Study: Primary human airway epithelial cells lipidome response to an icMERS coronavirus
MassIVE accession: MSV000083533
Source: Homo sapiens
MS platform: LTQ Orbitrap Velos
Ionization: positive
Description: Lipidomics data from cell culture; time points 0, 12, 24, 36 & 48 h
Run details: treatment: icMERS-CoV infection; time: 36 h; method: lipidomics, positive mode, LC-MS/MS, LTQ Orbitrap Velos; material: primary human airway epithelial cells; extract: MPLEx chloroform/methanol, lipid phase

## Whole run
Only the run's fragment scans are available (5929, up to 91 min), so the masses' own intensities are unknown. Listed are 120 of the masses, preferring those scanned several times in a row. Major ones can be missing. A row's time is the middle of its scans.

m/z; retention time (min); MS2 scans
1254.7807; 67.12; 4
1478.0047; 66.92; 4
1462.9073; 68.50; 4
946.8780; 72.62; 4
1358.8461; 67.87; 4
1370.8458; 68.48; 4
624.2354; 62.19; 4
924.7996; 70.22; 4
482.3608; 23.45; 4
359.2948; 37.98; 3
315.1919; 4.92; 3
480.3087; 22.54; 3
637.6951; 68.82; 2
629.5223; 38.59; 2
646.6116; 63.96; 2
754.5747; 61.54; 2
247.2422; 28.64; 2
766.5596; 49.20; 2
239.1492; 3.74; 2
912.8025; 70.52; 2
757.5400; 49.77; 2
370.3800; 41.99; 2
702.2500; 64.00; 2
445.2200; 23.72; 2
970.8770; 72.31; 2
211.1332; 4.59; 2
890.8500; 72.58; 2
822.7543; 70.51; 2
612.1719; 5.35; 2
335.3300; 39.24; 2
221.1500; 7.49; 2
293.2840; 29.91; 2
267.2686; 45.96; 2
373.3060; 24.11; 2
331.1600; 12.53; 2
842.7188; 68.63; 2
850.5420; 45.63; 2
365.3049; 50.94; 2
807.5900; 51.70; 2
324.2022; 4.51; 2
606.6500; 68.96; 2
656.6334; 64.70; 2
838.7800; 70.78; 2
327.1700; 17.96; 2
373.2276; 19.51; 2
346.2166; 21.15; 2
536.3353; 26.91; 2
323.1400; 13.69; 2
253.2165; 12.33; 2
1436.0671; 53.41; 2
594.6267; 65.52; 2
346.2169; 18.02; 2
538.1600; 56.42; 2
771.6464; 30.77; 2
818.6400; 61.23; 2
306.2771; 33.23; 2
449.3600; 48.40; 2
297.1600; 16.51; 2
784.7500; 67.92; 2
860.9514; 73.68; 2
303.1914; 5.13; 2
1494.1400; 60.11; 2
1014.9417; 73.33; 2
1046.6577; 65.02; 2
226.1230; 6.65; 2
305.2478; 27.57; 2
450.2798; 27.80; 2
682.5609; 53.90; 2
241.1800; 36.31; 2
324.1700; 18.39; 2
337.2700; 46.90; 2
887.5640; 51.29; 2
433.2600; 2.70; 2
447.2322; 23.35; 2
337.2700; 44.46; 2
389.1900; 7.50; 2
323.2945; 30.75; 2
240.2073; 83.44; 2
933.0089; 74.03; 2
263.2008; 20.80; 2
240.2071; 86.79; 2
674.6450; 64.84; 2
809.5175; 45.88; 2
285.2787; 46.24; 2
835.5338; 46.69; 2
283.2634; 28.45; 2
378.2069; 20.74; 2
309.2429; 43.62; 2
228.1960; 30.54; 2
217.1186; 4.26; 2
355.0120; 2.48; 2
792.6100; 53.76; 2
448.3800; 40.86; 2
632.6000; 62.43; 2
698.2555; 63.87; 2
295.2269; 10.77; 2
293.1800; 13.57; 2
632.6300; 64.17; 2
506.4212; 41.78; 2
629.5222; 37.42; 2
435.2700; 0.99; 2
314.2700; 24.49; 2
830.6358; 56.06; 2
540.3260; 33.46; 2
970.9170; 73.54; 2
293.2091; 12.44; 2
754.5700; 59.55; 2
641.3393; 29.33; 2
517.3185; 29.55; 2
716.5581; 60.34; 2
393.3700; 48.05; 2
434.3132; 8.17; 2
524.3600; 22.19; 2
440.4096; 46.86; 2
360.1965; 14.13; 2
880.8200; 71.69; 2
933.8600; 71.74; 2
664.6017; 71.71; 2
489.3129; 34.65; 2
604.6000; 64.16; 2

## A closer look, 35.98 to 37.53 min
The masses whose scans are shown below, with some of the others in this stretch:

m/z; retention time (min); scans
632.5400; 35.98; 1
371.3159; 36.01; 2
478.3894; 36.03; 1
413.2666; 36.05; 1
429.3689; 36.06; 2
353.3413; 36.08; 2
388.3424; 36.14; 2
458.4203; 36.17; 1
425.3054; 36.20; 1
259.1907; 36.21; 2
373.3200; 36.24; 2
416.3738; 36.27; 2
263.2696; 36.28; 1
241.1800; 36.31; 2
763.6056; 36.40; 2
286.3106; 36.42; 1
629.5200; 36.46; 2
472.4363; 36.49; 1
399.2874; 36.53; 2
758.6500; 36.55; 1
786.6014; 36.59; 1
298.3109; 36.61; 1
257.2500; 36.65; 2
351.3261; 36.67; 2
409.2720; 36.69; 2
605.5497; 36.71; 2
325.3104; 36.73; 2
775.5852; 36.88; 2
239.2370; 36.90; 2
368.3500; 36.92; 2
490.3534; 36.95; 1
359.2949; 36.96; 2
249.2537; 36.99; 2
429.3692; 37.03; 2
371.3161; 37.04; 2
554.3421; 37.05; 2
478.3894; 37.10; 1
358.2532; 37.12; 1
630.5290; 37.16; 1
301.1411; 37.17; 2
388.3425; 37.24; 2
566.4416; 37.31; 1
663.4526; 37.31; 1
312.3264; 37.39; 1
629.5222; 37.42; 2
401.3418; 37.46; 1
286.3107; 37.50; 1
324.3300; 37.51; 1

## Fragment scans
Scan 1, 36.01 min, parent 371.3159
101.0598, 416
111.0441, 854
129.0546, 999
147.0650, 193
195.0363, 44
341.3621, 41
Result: Likely Di(2-ethylhexyl) adipate, CCCCC(CC)COC(=O)CCCCC(=O)OCC(CC)CCCC (C22H42O4, [M+H]+). Likely class: Fatty Acyls.
Peaks:
  147.0650 = C6H11O4+
  129.0546 = C6H9O3+
  111.0441 = C6H7O2+
  101.0598 = C5H9O2+
Ranked candidates for C22H42O4 [M+H]+:
  Di(2-ethylhexyl) adipate, CCCCC(CC)COC(=O)CCCCC(=O)OCC(CC)CCCC 72%
  Dioctyl adipate, CCCCCCCCOC(=O)CCCCC(=O)OCCCCCCCC 5%
  other 23%

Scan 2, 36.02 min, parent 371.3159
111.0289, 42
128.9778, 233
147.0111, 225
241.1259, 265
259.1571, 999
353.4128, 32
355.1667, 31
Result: Ion formula C22H43O4+; adduct and structure open. This scan alone may not settle the call. Some main peaks are unassigned, so the spectrum may be mixed.

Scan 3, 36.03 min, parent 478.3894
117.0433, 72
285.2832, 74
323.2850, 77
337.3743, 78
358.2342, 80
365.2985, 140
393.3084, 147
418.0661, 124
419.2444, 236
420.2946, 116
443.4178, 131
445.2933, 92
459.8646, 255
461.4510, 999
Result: Tentative composition C29H52NO4+. This scan alone may not settle the call. Some main peaks are unassigned, so the spectrum may be mixed.

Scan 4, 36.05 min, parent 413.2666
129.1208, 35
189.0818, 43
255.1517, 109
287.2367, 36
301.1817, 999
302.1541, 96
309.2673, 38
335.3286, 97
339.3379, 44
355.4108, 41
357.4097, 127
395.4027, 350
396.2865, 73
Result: Tentative composition C24H38NaO4+. Likely class: Phenol esters.
Peaks:
  301.1817 = C19H25O3+

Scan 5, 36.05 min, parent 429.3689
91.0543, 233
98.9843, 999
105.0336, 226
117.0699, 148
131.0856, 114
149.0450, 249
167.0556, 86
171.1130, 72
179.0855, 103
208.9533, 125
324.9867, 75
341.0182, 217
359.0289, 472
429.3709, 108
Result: Reads as siloxane background ion.

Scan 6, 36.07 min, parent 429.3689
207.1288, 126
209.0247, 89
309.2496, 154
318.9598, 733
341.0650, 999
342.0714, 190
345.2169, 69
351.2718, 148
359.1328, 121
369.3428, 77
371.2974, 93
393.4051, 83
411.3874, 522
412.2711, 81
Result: Tentative composition C24H49N2O4+. Another ion of the same compound would help confirm this. Some main peaks are unassigned, so the spectrum may be mixed.

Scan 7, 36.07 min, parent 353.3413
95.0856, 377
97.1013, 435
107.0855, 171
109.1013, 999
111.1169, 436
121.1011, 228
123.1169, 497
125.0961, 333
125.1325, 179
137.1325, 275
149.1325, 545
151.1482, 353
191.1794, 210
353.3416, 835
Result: Likely formula C23H44O2 ([M+H]+, ion C23H45O2+).
Peaks:
  353.3416 = C23H45O2+ precursor
  191.1794 = C14H23+
  151.1482 = C11H19+
  149.1325 = C11H17+
  137.1325 = C10H17+
  125.1325 = C9H17+
  125.0961 = C8H13O+
  123.1169 = C9H15+
  121.1011 = C9H13+
  111.1169 = C8H15+
  109.1013 = C8H13+
  107.0855 = C8H11+
  97.1013 = C7H13+
  95.0856 = C7H11+

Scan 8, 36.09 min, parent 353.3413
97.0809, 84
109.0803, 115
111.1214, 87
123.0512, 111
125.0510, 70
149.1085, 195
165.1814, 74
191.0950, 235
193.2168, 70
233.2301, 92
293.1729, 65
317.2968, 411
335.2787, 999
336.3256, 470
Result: Ion formula C23H45O2+; adduct and structure open. This scan alone may not settle the call. Some main peaks are unassigned, so the spectrum may be mixed.

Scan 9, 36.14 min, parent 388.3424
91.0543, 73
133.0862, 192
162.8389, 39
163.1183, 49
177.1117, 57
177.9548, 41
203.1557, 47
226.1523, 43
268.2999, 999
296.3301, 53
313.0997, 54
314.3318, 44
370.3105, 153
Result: Tentative composition C22H46NO4+.
Peaks:
  296.3301 = C20H42N+ (C2H4O4 lost)
  268.2999 = C18H38N+
  91.0543 = C7H7+

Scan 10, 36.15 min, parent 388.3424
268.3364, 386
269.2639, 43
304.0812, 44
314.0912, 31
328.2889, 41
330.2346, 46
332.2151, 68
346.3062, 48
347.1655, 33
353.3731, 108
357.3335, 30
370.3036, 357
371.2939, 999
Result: Tentative composition C22H46NO4+. This scan alone may not settle the call. Some main peaks are unassigned, so the spectrum may be mixed.

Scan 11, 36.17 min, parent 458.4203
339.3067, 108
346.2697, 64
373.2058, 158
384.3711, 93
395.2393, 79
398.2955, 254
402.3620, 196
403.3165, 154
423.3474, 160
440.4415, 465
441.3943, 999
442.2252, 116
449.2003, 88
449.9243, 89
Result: Tentative composition C27H56NO4+. Some main peaks are unassigned, so the spectrum may be mixed.

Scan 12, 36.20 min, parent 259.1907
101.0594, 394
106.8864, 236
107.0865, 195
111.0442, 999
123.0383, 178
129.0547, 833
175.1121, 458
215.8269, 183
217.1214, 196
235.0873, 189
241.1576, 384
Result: Tentatively dibutyladipate, CCCCOC(=O)CCCCC(=O)OCCCC (C14H26O4, [M+H]+).
Peaks:
  175.1121 = C12H15O+
  129.0547 = C6H9O3+
  111.0442 = C6H7O2+
  107.0865 = C8H11+
  101.0594 = C5H9O2+
Ranked candidates for C14H26O4 [M+H]+:
  dibutyladipate, CCCCOC(=O)CCCCC(=O)OCCCC 61%
  Diisobutyl adipate, CC(C)COC(=O)CCCCC(=O)OCC(C)C 8%
  1-O-butyl 6-O-(2-methylpropyl) hexanedioate, CCCCOC(=O)CCCCC(=O)OCC(C)C 6%
  6-O-pentyl 1-O-propyl hexanedioate, CCCCCOC(=O)CCCCC(=O)OCCC 3%
  6-octoxy-6-oxohexanoic acid, CCCCCCCCOC(=O)CCCCC(=O)O 3%
  other 19%

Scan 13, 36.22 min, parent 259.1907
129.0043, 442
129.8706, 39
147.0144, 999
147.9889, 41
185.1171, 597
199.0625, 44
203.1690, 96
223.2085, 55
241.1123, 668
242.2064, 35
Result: Ion formula C14H27O4+; adduct and structure open. This scan alone may not settle the call. Some main peaks are unassigned, so the spectrum may be mixed.

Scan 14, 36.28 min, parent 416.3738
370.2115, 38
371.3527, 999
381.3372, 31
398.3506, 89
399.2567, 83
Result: Likely formula C24H46O4 ([M+NH4]+, ion C24H50NO4+). This scan alone may not settle the call.
Peaks:
  371.3527 = C23H47O3+ (CH3NO lost)
Ranked candidates for C24H46O4 [M+NH4]+:
  Dilauroyl peroxide, CCCCCCCCCCCC(=O)OOC(=O)CCCCCCCCCCC 15%
  6-(2-methylheptadecan-9-yloxy)-6-oxohexanoic acid, CCCCCCCCC(CCCCCCC(C)C)OC(=O)CCCCC(=O)O 6%
  6-octadecoxy-6-oxohexanoic acid, CCCCCCCCCCCCCCCCCCOC(=O)CCCCC(=O)O 5%
  6-octadecan-9-yloxy-6-oxohexanoic acid, CCCCCCCCCC(CCCCCCCC)OC(=O)CCCCC(=O)O 4%
  6-octadecan-8-yloxy-6-oxohexanoic acid, CCCCCCCCCCC(CCCCCCC)OC(=O)CCCCC(=O)O 4%
  other 66%

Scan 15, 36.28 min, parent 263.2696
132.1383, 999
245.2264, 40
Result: Tentative composition C14H35N2O2+.
Peaks:
  132.1383 = C7H18NO+

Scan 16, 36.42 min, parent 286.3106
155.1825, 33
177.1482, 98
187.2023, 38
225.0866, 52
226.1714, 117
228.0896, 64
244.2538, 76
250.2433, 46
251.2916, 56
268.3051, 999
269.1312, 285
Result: Tentative composition C18H40NO+.

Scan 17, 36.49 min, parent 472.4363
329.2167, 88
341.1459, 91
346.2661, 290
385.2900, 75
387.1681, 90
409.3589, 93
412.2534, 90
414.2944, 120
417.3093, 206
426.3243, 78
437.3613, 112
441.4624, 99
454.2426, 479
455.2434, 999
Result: Tentative composition C28H58NO4+. This scan alone may not settle the call. Some main peaks are unassigned, so the spectrum may be mixed.

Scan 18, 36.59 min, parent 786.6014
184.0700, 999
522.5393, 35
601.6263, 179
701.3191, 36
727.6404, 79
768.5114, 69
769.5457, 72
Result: Ion formula C44H85NO8P+; adduct and structure open.

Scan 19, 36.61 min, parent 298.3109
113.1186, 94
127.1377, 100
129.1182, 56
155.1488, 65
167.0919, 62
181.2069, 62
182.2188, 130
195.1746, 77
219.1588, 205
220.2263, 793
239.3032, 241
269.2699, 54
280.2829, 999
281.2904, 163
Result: Tentative composition C19H40NO+.

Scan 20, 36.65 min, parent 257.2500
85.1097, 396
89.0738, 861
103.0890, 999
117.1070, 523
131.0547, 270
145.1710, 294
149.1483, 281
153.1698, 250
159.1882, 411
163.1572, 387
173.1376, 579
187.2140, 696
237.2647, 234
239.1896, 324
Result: Formula: undetermined. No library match.

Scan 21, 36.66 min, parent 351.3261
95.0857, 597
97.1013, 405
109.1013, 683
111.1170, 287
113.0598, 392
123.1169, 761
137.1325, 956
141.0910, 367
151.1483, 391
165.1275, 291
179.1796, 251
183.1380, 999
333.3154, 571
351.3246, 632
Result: Ion formula C23H43O2+; adduct and structure open.
Peaks:
  351.3246 = C23H43O2+ precursor
  333.3154 = C23H41O+ (H2O lost)
  183.1380 = C11H19O2+
  179.1796 = C13H23+
  165.1275 = C11H17O+
  151.1483 = C11H19+
  141.0910 = C8H13O2+
  137.1325 = C10H17+
  123.1169 = C9H15+
  113.0598 = C6H9O2+
  111.1170 = C8H15+
  109.1013 = C8H13+
  97.1013 = C7H13+
  95.0857 = C7H11+

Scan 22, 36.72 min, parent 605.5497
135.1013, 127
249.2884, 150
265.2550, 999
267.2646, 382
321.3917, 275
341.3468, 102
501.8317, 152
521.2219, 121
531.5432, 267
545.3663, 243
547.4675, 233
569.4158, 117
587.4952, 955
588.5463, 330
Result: Tentative composition C39H73O4+.

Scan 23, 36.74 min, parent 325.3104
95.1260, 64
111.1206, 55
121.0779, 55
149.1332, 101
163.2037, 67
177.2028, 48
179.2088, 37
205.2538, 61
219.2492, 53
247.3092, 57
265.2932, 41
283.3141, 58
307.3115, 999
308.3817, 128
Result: Ion formula C21H41O2+; adduct and structure open. This scan alone may not settle the call. Some main peaks are unassigned, so the spectrum may be mixed.

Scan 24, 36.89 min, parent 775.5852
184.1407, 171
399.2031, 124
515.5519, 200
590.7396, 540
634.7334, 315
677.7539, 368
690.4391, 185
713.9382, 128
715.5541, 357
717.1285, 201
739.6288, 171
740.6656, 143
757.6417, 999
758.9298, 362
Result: Tentative composition C48H80NaO6+. Some main peaks are unassigned, so the spectrum may be mixed.

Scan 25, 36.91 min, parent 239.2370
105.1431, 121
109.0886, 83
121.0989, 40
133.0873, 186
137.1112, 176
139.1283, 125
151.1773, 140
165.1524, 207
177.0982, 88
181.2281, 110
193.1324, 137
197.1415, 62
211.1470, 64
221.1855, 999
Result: Tentative composition C16H31O+. This scan alone may not settle the call. Some main peaks are unassigned, so the spectrum may be mixed.

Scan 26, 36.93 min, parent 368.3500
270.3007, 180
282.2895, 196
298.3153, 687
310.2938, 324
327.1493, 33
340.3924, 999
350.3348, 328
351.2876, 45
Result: Ion formula C23H46NO2+; adduct and structure open. This scan alone may not settle the call. Some main peaks are unassigned, so the spectrum may be mixed.

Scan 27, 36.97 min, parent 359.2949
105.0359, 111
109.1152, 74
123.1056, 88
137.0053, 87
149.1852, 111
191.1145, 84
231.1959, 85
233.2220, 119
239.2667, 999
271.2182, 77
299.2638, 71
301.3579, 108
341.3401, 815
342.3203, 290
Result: Tentative composition C24H39O2+. This scan alone may not settle the call.

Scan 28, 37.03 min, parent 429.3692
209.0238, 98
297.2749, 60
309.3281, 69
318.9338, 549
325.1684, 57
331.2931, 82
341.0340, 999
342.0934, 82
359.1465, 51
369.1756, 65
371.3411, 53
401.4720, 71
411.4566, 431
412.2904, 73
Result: Reads as siloxane background ion. This scan alone may not settle the call.

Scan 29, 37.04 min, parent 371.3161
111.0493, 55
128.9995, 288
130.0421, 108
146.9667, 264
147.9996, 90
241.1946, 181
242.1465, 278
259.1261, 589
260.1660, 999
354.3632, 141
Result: Ion formula C22H43O4+; adduct and structure open. This scan alone may not settle the call. Some main peaks are unassigned, so the spectrum may be mixed.

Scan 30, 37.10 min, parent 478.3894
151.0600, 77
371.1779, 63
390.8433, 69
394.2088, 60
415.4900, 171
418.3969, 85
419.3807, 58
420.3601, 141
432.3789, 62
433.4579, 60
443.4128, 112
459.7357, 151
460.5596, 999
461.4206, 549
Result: Tentative composition C29H52NO4+. This scan alone may not settle the call. Some main peaks are unassigned, so the spectrum may be mixed.

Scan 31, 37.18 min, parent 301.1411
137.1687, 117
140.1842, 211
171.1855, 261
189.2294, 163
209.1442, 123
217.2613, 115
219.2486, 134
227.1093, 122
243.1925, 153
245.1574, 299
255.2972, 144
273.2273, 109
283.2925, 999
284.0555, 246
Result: Tentative composition C16H22NaO4+. This scan alone may not settle the call.

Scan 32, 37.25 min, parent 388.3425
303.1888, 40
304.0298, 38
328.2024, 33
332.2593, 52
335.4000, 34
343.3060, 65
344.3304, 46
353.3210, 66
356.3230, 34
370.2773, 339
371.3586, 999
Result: Ion formula C22H46NO4+; adduct and structure open. This scan alone may not settle the call. Some main peaks are unassigned, so the spectrum may be mixed.

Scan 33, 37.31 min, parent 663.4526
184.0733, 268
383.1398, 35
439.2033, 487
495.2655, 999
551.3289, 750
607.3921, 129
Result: Tris(2,4-di-tert-butylphenyl)phosphate, C42H63O4P, [M+H]+, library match (level 2). SMILES CC(C)(C)c1ccc(OP(=O)(Oc2ccc(C(C)(C)C)cc2C(C)(C)C)Oc2ccc(C(C)(C)C)cc2C(C)(C)C)c(C(C)(C)C)c1 Regioisomers cannot be ruled out by MS2.
Peaks:
  607.3921 = C38H56O4P+ (C4H8 lost)
  551.3289 = C34H48O4P+
  495.2655 = C30H40O4P+
  439.2033 = C26H32O4P+
  383.1398 = C22H24O4P+

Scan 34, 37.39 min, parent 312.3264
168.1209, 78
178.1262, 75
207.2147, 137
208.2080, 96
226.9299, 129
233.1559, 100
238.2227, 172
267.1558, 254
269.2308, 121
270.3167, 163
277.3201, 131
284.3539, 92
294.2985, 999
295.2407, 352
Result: Tentative composition C20H42NO+.

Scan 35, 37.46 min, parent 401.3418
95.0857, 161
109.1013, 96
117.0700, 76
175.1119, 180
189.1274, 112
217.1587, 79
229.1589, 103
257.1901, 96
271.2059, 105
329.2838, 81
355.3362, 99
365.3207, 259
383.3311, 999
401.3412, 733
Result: Ion formula C27H45O2+; adduct and structure open. Likely class: Steroids and steroid derivatives.
Peaks:
  401.3412 = C27H45O2+ precursor
  383.3311 = C27H43O+ (H2O lost)
  365.3207 = C27H41+ (2 H2O lost)
  355.3362 = C26H43+ (CH2O2 lost)
  329.2838 = C23H37O+ (C4H8O lost)
  271.2059 = C19H27O+
  257.1901 = C18H25O+
  229.1589 = C16H21O+
  217.1587 = C15H21O+
  189.1274 = C13H17O+
  175.1119 = C12H15O+
  117.0700 = C9H9+
  109.1013 = C8H13+
  95.0857 = C7H11+

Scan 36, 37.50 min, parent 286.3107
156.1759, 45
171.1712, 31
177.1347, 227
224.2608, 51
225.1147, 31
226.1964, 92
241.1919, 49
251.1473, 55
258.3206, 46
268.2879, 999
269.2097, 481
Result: Tentative composition C18H40NO+. Some main peaks are unassigned, so the spectrum may be mixed.

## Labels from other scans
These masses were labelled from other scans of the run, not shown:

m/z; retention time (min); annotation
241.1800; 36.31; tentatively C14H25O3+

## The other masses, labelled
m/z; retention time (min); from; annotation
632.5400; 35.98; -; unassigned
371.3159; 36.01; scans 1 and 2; likely Di(2-ethylhexyl) adipate, C22H42O4 [M+H]+, usually a lab contaminant
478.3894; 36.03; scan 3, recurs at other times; tentatively C29H52NO4+ (the spectrum may be mixed) (perhaps background, or a peak's tail)
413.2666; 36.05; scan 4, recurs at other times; tentatively C24H38NaO4+ (perhaps background, or a peak's tail)
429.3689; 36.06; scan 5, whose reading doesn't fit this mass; unassigned
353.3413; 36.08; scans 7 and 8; probably C23H44O2 [M+H]+
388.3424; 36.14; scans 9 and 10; tentatively C22H46NO4+
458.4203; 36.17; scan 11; tentatively C27H56NO4+ (the spectrum may be mixed)
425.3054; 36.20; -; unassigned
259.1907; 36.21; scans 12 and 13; tentatively dibutyladipate, C14H26O4 [M+H]+, usually a lab contaminant
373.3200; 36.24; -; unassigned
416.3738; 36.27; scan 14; probably C24H46O4 [M+NH4]+
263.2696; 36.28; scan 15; tentatively C14H35N2O2+
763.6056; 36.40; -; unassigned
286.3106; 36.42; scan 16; tentatively C18H40NO+
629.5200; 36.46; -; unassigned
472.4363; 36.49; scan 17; tentatively C28H58NO4+ (the spectrum may be mixed)
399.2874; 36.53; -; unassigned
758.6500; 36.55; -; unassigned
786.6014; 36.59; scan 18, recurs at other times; probably C44H85NO8P+ (perhaps background, or a peak's tail)
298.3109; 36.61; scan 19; tentatively C19H40NO+
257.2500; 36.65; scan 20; unassigned
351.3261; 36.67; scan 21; C23H43O2+
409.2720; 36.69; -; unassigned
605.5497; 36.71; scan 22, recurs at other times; tentatively C39H73O4+ (perhaps background, or a peak's tail)
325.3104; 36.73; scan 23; probably C21H41O2+ (the spectrum may be mixed)
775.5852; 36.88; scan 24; tentatively C48H80NaO6+ (the spectrum may be mixed)
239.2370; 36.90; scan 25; tentatively C16H31O+ (the spectrum may be mixed)
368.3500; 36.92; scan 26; probably C23H46NO2+ (the spectrum may be mixed)
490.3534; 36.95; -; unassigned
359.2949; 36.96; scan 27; tentatively C24H39O2+
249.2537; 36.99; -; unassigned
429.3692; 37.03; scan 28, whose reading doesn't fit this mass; unassigned
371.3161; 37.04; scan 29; probably C22H43O4+ (the spectrum may be mixed)
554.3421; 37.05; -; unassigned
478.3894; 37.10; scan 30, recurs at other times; tentatively C29H52NO4+ (the spectrum may be mixed) (perhaps background, or a peak's tail)
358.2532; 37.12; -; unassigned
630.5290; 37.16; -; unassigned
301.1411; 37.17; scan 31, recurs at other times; tentatively C16H22NaO4+ (perhaps background, or a peak's tail)
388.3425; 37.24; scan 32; probably C22H46NO4+ (the spectrum may be mixed)
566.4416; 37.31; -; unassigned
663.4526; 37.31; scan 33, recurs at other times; putatively Tris(2,4-di-tert-butylphenyl)phosphate, C42H63O4P [M+H]+, usually a lab contaminant (perhaps background, or a peak's tail)
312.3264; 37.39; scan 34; tentatively C20H42NO+
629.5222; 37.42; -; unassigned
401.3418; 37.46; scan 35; C27H45O2+
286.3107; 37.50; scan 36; tentatively C18H40NO+ (the spectrum may be mixed)
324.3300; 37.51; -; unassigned